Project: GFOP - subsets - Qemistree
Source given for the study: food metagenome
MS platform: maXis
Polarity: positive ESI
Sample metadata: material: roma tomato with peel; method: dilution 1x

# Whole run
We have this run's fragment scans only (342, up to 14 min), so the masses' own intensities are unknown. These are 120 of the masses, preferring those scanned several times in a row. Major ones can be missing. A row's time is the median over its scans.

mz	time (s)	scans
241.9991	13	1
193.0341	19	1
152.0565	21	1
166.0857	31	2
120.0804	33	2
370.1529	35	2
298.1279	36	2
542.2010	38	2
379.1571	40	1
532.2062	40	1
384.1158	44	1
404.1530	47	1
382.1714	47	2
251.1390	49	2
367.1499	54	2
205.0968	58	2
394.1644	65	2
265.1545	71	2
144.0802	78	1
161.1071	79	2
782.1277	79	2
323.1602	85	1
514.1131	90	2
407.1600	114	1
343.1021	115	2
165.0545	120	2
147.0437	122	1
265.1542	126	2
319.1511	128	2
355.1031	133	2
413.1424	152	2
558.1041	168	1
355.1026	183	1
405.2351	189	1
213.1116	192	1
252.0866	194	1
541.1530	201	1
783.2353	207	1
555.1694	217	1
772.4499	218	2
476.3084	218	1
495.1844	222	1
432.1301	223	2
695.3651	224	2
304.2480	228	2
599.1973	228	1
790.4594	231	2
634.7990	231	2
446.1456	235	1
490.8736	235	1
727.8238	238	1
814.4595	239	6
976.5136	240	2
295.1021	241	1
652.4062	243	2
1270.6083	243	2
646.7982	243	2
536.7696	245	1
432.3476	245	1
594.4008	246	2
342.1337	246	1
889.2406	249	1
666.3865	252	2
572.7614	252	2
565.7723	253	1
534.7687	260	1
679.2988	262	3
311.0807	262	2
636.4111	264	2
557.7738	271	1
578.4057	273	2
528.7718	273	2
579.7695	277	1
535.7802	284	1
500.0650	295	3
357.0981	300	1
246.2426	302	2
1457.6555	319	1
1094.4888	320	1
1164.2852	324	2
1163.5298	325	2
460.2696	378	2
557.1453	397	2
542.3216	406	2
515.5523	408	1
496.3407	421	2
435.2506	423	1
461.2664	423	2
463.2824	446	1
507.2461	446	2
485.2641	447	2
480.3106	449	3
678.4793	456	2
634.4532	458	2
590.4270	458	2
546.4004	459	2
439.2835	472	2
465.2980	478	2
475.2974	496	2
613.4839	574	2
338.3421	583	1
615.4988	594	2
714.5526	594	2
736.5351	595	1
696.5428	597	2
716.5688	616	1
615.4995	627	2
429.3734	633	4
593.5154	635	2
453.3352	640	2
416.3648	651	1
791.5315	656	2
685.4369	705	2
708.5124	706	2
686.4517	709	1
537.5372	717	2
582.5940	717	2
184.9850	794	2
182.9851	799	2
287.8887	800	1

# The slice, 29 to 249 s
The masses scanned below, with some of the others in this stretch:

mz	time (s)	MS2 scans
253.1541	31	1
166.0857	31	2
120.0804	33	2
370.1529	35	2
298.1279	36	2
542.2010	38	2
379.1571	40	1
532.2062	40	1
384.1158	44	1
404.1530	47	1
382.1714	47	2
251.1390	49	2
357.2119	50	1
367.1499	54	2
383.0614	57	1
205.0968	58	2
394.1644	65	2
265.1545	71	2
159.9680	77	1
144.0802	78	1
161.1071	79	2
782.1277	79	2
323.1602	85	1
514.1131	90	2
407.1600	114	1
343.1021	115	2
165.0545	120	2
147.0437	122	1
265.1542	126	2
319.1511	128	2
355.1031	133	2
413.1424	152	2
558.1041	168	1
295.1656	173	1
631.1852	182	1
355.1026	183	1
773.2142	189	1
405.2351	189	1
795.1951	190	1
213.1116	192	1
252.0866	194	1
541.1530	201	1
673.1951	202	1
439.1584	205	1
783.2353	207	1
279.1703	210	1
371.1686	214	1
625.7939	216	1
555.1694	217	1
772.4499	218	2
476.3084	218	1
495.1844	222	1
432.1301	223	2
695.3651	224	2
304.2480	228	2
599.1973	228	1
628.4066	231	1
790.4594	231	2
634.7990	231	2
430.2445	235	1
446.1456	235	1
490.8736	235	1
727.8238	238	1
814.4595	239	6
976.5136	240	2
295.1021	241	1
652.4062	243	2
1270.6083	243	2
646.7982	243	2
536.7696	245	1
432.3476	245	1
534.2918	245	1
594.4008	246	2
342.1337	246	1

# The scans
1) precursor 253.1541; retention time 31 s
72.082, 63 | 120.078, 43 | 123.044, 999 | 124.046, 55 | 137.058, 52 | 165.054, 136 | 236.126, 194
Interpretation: [M+H]+ of C13H20N2O3, probably N-(4-aminobutyl)-3-(3,4-dihydroxyphenyl)propanimidic acid, NCCCCNC(=O)CCc1ccc(O)c(O)c1.
Candidates for C13H20N2O3 [M+H]+, with the chance of each:
  0.73 N-(4-aminobutyl)-3-(3,4-dihydroxyphenyl)propanimidic acid, NCCCCNC(=O)CCc1ccc(O)c(O)c1
  0.27 other
Fragment ions:
  236.126 C13H18NO3+ loss of NH3
  165.054 C9H9O3+ (piece *C(=O)CCc1ccc(O)c(O)c1)
  137.058 C8H9O2+ (piece *CCc1ccc(O)c(O)c1)
  123.044 C7H7O2+ (piece *Cc1ccc(O)c(O)c1)
  72.082 C4H10N+ (piece *CCCCN)

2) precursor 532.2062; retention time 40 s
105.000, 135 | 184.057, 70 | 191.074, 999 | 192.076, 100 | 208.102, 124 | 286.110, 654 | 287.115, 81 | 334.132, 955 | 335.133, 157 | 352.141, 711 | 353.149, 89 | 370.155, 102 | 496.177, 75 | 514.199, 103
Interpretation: Precursor loses C6H10O5 to 370.155, C6H12O6 to 352.141, C12H20O10 to 208.102.

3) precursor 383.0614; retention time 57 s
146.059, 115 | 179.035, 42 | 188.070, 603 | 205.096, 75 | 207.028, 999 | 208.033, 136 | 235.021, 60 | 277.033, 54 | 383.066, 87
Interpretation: Ion C16H15O11+, likely [M+H]+ of C16H14O11; structure open.
Fragment ions:
  277.033 C13H9O7+
  207.028 C10H7O5+

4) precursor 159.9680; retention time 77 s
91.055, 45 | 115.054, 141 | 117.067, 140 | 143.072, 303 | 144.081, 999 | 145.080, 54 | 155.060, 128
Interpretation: Unassigned.

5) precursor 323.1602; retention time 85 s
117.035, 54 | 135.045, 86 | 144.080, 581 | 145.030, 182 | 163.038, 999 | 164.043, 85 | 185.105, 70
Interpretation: Ion C16H23N2O5+, likely [M+H]+ of C16H22N2O5; structure open. A better scan would help confirm this.
Fragment ions:
  163.038 C9H7O3+
  144.080 C10H10N+

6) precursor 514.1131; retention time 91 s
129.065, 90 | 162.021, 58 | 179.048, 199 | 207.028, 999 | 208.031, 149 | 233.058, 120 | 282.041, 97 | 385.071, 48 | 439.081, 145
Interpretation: Ion formula probably C20H24N3O11S+. Likely class: Carboxylic acids and derivatives.
Fragment ions:
  439.081 C18H19N2O9S+ loss of C2H5NO2
  385.071 C15H17N2O8S+
  207.028 C10H7O5+
  162.021 C5H8NO3S+
  129.065 C5H9N2O2+

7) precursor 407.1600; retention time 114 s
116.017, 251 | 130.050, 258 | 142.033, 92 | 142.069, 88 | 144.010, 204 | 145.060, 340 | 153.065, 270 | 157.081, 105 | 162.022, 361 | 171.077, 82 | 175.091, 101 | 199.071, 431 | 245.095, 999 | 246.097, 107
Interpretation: Ion formula probably C15H27N4O7S+.
Fragment ions:
  245.095 C10H17N2O3S+
  199.071 C8H11N2O4+
  175.091 C7H15N2OS+
  171.077 C7H11N2O3+
  162.022 C5H8NO3S+
  153.065 C7H9N2O2+
  145.060 C5H9N2O3+
  144.010 C5H6NO2S+
  142.069 C7H12NS+
  142.033 C6H8NOS+
  130.050 C5H8NO3+
  116.017 C4H6NOS+

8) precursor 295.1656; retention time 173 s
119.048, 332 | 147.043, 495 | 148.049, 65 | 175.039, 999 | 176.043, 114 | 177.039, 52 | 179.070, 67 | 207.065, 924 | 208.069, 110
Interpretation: The ion is C15H23N2O4+.
Fragment ions:
  207.065 C11H11O4+ loss of C4H12N2
  179.070 C10H11O3+
  147.043 C9H7O2+
  119.048 C8H7O+

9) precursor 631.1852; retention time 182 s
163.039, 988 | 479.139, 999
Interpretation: Ion C25H36NaO17+, likely [M+Na]+ of C25H36O17; structure open. A better scan would help confirm this.
Fragment ions:
  163.039 C9H7O3+

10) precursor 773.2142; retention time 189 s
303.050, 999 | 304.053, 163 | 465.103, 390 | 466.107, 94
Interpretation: [M+H]+ of C33H40O21; a weak lead is CC1OC(OCC2OC(Oc3cc(O)c4c(=O)c(OC5OC(CO)C(O)C(O)C5O)c(-c5ccc(O)c(O)c5)oc4c3)C(O)C(O)C2O)C(O)C(O)C1O or something close to it. Likely class: Flavonoids.
Fragment ions:
  465.103 C21H21O12+
  303.050 C15H11O7+

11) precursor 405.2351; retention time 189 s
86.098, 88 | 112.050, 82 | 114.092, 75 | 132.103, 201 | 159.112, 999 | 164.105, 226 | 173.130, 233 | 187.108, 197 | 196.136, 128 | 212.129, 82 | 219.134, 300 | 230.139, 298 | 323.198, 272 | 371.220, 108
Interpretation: Ion C17H33N4O7+, likely [M+H]+ of C17H32N4O7; structure open.
Candidates for C17H32N4O7 [M+H]+, with the chance of each:
  0.05 CC(C)CC(NC(=O)C(NC(=O)C(N)CO)C(C)C)C(=O)NC(CO)C(=O)O
  0.04 CC(C)CC(NC(=O)C(CO)NC(=O)C(NC(=O)C(N)CO)C(C)C)C(=O)O (in silico)
  0.03 CCC(C)C(NC(=O)C(CO)NC(=O)C(NC(=O)C(N)CO)C(C)C)C(=O)O (in silico)
  0.88 other
Fragment ions:
  230.139 C11H20NO4+
  219.134 C9H19N2O4+
  212.129 C11H18NO3+
  187.108 C8H15N2O3+
  159.112 C7H15N2O2+
  132.103 C6H14NO2+
  114.092 C6H12NO+
  112.050 C4H6N3O+

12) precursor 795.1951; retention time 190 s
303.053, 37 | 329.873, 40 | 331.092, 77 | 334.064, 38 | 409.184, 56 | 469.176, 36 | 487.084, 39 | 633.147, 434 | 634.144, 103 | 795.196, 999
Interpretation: Comes out with scan 10, and the two masses fit one molecule, C33H40O21, as [M+H]+ there and [M+Na]+ here. So this ion is probably C33H40NaO21+.

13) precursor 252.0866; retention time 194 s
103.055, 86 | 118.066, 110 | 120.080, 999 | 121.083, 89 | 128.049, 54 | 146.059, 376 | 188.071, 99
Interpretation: Tentatively n-carboxyacetyl-d-phenylalanine, O=C(O)CC(=O)NC(Cc1ccccc1)C(=O)O (C12H13NO5, [M+H]+).
Candidates for C12H13NO5 [M+H]+, with the chance of each:
  0.52 n-carboxyacetyl-d-phenylalanine, O=C(O)CC(=O)NC(Cc1ccccc1)C(=O)O
  0.48 other
Fragment ions:
  188.071 C11H10NO2+ loss of CH2O2 + H2O
  146.059 C9H8NO+
  128.049 C9H6N+
  120.080 C8H10N+
  118.066 C8H8N+
  103.055 C8H7+

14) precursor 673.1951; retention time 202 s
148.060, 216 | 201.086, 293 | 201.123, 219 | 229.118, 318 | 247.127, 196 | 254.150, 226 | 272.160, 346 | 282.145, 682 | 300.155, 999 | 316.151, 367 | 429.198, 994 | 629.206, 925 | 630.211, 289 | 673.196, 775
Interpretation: Precursor loses CO2 to 629.206.

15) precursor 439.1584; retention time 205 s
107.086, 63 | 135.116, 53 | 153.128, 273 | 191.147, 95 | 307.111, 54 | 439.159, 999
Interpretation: Ion formula probably C19H28NaO10+. A better scan would help confirm this.
Fragment ions:
  439.159 C19H28NaO10+ precursor
  153.128 C10H17O+
  135.116 C10H15+
  107.086 C8H11+

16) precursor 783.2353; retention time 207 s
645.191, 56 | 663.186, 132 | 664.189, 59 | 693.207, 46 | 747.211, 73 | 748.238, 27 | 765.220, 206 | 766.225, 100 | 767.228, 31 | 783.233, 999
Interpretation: Ion C33H44NaO20+, likely [M+Na]+ of C33H44O20; structure open. This ion alone may not settle the call.
Fragment ions:
  783.233 C33H44NaO20+ precursor
  765.220 C33H42NaO19+ loss of H2O
  693.207 C32H37O17+
  645.191 C24H37O20+

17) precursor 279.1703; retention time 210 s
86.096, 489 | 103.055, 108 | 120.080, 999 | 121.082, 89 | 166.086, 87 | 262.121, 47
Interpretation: [M+H]+ of C15H22N2O3; a weak lead is H-Phe-Leu-OH, CC(C)CC(NC(=O)C(N)Cc1ccccc1)C(=O)O or something close to it. Likely class: Carboxylic acids and derivatives.
Fragment ions:
  166.086 C9H12NO2+
  120.080 C8H10N+
  103.055 C8H7+
  86.096 C5H12N+

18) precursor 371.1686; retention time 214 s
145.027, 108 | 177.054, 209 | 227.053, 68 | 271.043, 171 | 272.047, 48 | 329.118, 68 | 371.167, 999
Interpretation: Ion formula probably C16H28NaO8+. This ion alone may not settle the call.
Fragment ions:
  371.167 C16H28NaO8+ precursor
  329.118 C13H22NaO8+ loss of C3H6
  271.043 C9H12NaO8+
  227.053 C8H12NaO6+
  177.054 C10H9O3+
  145.027 C9H5O2+

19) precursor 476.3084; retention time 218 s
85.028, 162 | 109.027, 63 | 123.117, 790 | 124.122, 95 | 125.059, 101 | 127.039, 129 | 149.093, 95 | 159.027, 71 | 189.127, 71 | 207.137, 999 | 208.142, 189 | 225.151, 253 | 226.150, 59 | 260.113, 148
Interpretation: The ion is C20H46NO11+. A better scan would help confirm this.
Fragment ions:
  260.113 C11H18NO6+
  225.151 C16H19N+•
  207.137 C13H19O2+
  189.127 C13H17O+
  159.027 C6H7O5+
  127.039 C6H7O3+
  125.059 C7H9O2+
  123.117 C9H15+
  109.027 C6H5O2+
  85.028 C4H5O2+

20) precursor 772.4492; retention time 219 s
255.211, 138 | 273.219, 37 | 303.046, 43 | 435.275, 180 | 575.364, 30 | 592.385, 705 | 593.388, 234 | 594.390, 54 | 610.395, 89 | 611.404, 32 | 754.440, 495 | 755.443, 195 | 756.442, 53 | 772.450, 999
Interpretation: Ion C39H66NO14+, likely [M+H]+ of C39H65NO14; structure open.
Fragment ions:
  772.450 C39H66NO14+ precursor
  754.440 C39H64NO13+ loss of H2O
  610.395 C33H56NO9+
  592.385 C33H54NO8+
  575.364 C26H55O13+
  435.275 C25H39O6+
  273.219 C19H29O+
  255.211 C19H27+

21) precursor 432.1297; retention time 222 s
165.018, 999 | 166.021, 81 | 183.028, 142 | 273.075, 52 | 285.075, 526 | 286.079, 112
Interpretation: Ion formula probably C21H22NO9+. A better scan would help confirm this.
Fragment ions:
  285.075 C16H13O5+
  273.075 C15H13O5+
  183.028 C8H7O5+
  165.018 C8H5O4+

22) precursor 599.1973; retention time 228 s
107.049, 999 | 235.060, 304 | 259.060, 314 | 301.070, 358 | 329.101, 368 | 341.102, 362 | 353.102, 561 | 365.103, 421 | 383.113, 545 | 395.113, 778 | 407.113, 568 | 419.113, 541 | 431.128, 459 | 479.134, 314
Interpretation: Tentatively Phloretin + C-Hex, C-Hex, O=C(CCc1ccc(O)cc1)c1c(O)c(C2OC(CO)C(O)C(O)C2O)c(O)c(C2OC(CO)C(O)C(O)C2O)c1O (C27H34O15, [M+H]+). Likely class: Linear 1,3-diarylpropanoids.
Candidates for C27H34O15 [M+H]+, with the chance of each:
  0.52 Phloretin + C-Hex, C-Hex, O=C(CCc1ccc(O)cc1)c1c(O)c(C2OC(CO)C(O)C(O)C2O)c(O)c(C2OC(CO)C(O)C(O)C2O)c1O
  0.03 O=C(CCc1cc(C2OC(CO)C(O)C(O)C2O)c(O)c(C2OC(CO)C(O)C(O)C2O)c1)c1c(O)cc(O)cc1O
  0.45 other
Fragment ions:
  479.134 C26H23O9+
  419.113 C24H19O7+
  341.102 C19H17O6+
  329.101 C18H17O6+
  301.070 C16H13O6+
  259.060 C14H11O5+
  235.060 C12H11O5+
  107.049 C7H7O+

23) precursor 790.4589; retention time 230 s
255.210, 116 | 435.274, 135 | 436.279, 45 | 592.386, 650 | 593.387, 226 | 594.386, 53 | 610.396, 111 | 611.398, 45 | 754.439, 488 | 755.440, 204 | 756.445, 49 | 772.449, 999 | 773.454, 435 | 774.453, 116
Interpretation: Precursor loses H2O to 772.449, 2 H2O to 754.439, C6H12O6 to 610.396.

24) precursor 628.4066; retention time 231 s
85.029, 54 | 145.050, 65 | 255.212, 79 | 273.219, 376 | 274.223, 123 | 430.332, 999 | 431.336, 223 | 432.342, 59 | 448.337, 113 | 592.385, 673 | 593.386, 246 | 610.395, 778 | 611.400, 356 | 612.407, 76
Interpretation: Precursor loses H2O to 610.395, 2 H2O to 592.385. Small ions: 85.029 C4H5O2+.

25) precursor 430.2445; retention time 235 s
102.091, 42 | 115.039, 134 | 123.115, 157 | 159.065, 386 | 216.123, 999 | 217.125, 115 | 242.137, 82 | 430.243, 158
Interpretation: [M+H]+ of C21H35NO8, probably COC(=O)CCC(=O)OCCN1C(C)(C)CC(OC(=O)CCC(=O)OC)CC1(C)C. Likely class: Carboxylic acids and derivatives.
Candidates for C21H35NO8 [M+H]+, with the chance of each:
  0.78 COC(=O)CCC(=O)OCCN1C(C)(C)CC(OC(=O)CCC(=O)OC)CC1(C)C
  0.22 other
Fragment ions:
  430.243 C21H36NO8+ precursor
  242.137 C12H20NO4+
  216.123 C10H18NO4+
  159.065 C7H11O4+ (piece *CCOC(=O)CCC(=O)OC)
  123.115 C9H15+
  115.039 C5H7O3+ (piece *C(=O)CCC(=O)OC)
  102.091 C5H12NO+

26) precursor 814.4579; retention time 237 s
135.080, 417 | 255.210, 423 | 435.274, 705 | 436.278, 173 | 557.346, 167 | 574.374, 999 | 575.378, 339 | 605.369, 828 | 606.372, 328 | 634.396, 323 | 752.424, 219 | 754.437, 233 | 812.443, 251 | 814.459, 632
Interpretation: Precursor loses C2H4O2 to 754.437, C6H12O6 to 634.396.

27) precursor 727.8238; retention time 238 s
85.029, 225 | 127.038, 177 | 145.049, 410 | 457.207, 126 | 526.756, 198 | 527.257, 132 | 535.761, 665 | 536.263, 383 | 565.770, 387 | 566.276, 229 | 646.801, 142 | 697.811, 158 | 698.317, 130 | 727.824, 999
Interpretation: Precursor loses CH2O to 697.811, C6H10O5 to 565.770. Small ions: 85.029 C4H5O2+.

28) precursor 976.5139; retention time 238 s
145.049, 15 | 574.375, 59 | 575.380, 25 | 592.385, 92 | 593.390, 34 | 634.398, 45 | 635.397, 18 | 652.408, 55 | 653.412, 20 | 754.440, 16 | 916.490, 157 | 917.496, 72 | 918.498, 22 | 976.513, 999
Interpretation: Precursor loses C2H4O2 to 916.490, C12H20O10 to 652.408.

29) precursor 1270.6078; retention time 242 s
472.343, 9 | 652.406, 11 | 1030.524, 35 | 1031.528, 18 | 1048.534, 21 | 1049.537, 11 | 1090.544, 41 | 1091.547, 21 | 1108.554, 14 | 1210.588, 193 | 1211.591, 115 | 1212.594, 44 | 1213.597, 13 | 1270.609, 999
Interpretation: Ion C58H96NO29+, likely [M+H]+ of C58H95NO29; structure open. Likely class: Steroids and steroid derivatives.
Candidates for C58H95NO29 [M+H]+, with the chance of each:
  0.47 Esculeoside A, CC(=O)OC1CC(COC2OC(CO)C(O)C(O)C2O)CNC12OC1CC3C4CCC5CC(OC6OC(CO)C(OC7OC(CO)C(O)C(OC8OCC(O)C(O)C8O)C7OC7OC(CO)C(O)C(O)C7O)C(O)C6O)CCC5(C)C4CCC3(C)C1C2C
  0.09 CC(=O)OC1C(OC2OC(CO)C(O)C(O)C2O)C(C)CNC12OC1CC3C4CCC5CC(OC6OC(CO)C(OC7OC(CO)C(O)C(OC8OCC(O)C(O)C8O)C7OC7OC(CO)C(O)C(O)C7O)C(O)C6O)CCC5(C)C4CCC3(C)C1C2C
  0.09 CC(=O)OC1CC(COC2OC(CO)C(O)C(O)C2O)CNC12OC1CC3C4CCC5CC(OC6OC(CO)C(OC7OC(CO)C(OC8OCC(O)C(O)C8O)C(O)C7OC7OC(CO)C(O)C(O)C7O)C(O)C6O)CCC5(C)C4CCC3(C)C1C2C
  0.06 CC(=O)OC1CC(COC2OC(CO)C(O)C(O)C2O)CNC12OC1CC3C4CCC5CC(OC6OC(CO)C(OC7OC(CO)C(O)C(O)C7OC7OC(CO)C(O)C(OC8OCC(O)C(O)C8O)C7O)C(O)C6O)CCC5(C)C4CCC3(C)C1C2C
  0.29 other
Fragment ions:
  1270.609 C58H96NO29+ precursor
  1211.591 C56H93NO27+•
  1210.588 C56H92NO27+ loss of C2H4O2
  1108.554 C52H86NO24+
  1049.537 C47H85O25+
  1031.528 C47H83O24+
  472.343 C29H46NO4+

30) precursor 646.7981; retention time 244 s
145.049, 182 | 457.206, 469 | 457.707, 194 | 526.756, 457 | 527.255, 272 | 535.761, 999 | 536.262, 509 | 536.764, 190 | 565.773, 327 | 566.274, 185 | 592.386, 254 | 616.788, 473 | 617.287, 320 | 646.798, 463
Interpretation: Precursor loses CH2O to 616.788.

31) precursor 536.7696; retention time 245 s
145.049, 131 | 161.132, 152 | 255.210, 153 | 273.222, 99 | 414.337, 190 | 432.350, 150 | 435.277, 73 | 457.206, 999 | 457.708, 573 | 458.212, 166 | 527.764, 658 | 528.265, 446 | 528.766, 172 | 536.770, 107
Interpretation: Small ions: 161.132 C12H17+.

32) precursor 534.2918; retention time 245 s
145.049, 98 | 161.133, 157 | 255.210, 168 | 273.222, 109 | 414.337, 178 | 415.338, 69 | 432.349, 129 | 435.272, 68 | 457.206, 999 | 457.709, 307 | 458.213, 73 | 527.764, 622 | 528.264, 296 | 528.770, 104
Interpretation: Small ions: 161.133 C12H17+.

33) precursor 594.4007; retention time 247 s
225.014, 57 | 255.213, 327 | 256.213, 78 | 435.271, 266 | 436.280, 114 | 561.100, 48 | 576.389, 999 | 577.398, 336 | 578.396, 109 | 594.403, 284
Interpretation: Ion C33H56NO8+, likely [M+H]+ of C33H55NO8; structure open.
Candidates for C33H55NO8 [M+H]+, with the chance of each:
  0.18 CC1CNC2(OC3CC4C5CCC6CC(OC7OC(CO)C(O)C(O)C7O)CCC6(C)C5CCC4(C)C3C2C)C(O)C1 (in silico)
  0.82 other
Fragment ions:
  594.403 C33H56NO8+ precursor
  577.398 C33H55NO7+•
  576.389 C33H54NO7+ loss of H2O
  436.280 C25H40O6+•
  435.271 C25H39O6+

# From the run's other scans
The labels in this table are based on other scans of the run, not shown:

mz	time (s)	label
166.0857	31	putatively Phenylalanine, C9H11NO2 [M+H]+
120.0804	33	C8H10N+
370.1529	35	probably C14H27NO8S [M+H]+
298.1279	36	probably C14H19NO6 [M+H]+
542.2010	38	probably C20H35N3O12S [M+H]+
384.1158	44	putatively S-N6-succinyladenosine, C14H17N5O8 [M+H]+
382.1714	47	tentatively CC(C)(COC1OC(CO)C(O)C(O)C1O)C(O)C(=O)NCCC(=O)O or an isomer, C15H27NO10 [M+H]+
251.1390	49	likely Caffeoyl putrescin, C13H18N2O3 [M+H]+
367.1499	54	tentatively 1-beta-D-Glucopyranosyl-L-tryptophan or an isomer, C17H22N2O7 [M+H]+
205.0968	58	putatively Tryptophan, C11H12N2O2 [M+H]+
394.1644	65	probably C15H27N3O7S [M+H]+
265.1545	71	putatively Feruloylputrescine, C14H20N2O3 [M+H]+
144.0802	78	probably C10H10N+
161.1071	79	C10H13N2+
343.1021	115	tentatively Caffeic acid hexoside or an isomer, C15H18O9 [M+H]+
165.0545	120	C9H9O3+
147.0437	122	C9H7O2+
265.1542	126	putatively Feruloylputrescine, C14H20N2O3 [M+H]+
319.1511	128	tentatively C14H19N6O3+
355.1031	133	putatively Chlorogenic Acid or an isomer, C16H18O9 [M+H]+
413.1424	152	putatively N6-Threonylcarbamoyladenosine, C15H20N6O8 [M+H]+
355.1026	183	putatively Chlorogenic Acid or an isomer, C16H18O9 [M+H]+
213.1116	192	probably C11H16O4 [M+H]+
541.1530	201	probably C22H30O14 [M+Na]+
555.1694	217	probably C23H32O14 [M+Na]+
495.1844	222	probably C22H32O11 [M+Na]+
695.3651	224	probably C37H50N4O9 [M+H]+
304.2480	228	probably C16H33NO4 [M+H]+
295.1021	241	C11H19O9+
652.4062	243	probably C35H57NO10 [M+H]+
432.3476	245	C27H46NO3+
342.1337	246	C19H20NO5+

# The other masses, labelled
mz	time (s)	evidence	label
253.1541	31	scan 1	likely N-(4-aminobutyl)-3-(3,4-dihydroxyphenyl)propanimidic acid, C13H20N2O3 [M+H]+
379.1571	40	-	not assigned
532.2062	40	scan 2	not assigned
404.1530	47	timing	probably [M+Na]+ of the molecule that gives 382.1714 (C15H27NO10)
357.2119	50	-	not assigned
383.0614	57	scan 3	probably C16H14O11 [M+H]+
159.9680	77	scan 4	not assigned
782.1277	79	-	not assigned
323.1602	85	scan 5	probably C16H22N2O5 [M+H]+
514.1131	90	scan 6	tentatively C20H24N3O11S+
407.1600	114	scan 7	tentatively C15H27N4O7S+
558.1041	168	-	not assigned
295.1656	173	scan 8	C15H23N2O4+
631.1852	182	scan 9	probably C25H36O17 [M+Na]+
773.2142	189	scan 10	tentatively CC1OC(OCC2OC(Oc3cc(O)c4c(=O)c(OC5OC(CO)C(O)C(O)C5O)c(-c5ccc(O)c(O)c5)oc4c3)C(O)C(O)C2O)C(O)C(O)C1O or an isomer, C33H40O21 [M+H]+
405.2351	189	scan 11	probably C17H32N4O7 [M+H]+
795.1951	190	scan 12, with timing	probably [M+Na]+ of the molecule that gives 773.2142 (C33H40O21)
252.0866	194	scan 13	tentatively n-carboxyacetyl-d-phenylalanine, C12H13NO5 [M+H]+
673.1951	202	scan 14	not assigned
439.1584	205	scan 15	tentatively C19H28NaO10+
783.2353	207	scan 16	probably C33H44O20 [M+Na]+
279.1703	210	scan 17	tentatively H-Phe-Leu-OH or an isomer, C15H22N2O3 [M+H]+
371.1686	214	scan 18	tentatively C16H28NaO8+
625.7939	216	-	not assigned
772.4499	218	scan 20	probably C39H65NO14 [M+H]+
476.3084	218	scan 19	probably C20H46NO11+
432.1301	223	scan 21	tentatively C21H22NO9+
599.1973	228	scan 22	tentatively Phloretin + C-Hex, C-Hex, C27H34O15 [M+H]+
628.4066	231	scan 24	not assigned
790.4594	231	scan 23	not assigned
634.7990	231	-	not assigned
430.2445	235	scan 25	likely COC(=O)CCC(=O)OCCN1C(C)(C)CC(OC(=O)CCC(=O)OC)CC1(C)C, C21H35NO8 [M+H]+, usually a lab contaminant
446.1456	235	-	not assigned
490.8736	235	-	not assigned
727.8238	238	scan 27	not assigned
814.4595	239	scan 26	not assigned
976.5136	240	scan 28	not assigned
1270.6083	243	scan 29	probably C58H95NO29 [M+H]+
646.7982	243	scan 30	not assigned
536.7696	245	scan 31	not assigned
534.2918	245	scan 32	not assigned
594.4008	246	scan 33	probably C33H55NO8 [M+H]+

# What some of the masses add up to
- At 47 s, 2 masses probably come from one molecule, tentatively CC(C)(COC1OC(CO)C(O)C(O)C1O)C(O)C(=O)NCCC(=O)O or an isomer (C15H27NO10): 382.1714 [M+H]+ and 404.1530 [M+Na]+.
- At 189 s, 2 masses probably come from one molecule, tentatively CC1OC(OCC2OC(Oc3cc(O)c4c(=O)c(OC5OC(CO)C(O)C(O)C5O)c(-c5ccc(O)c(O)c5)oc4c3)C(O)C(O)C2O)C(O)C(O)C1O or an isomer (C33H40O21): 773.2142 [M+H]+ and 795.1951 [M+Na]+.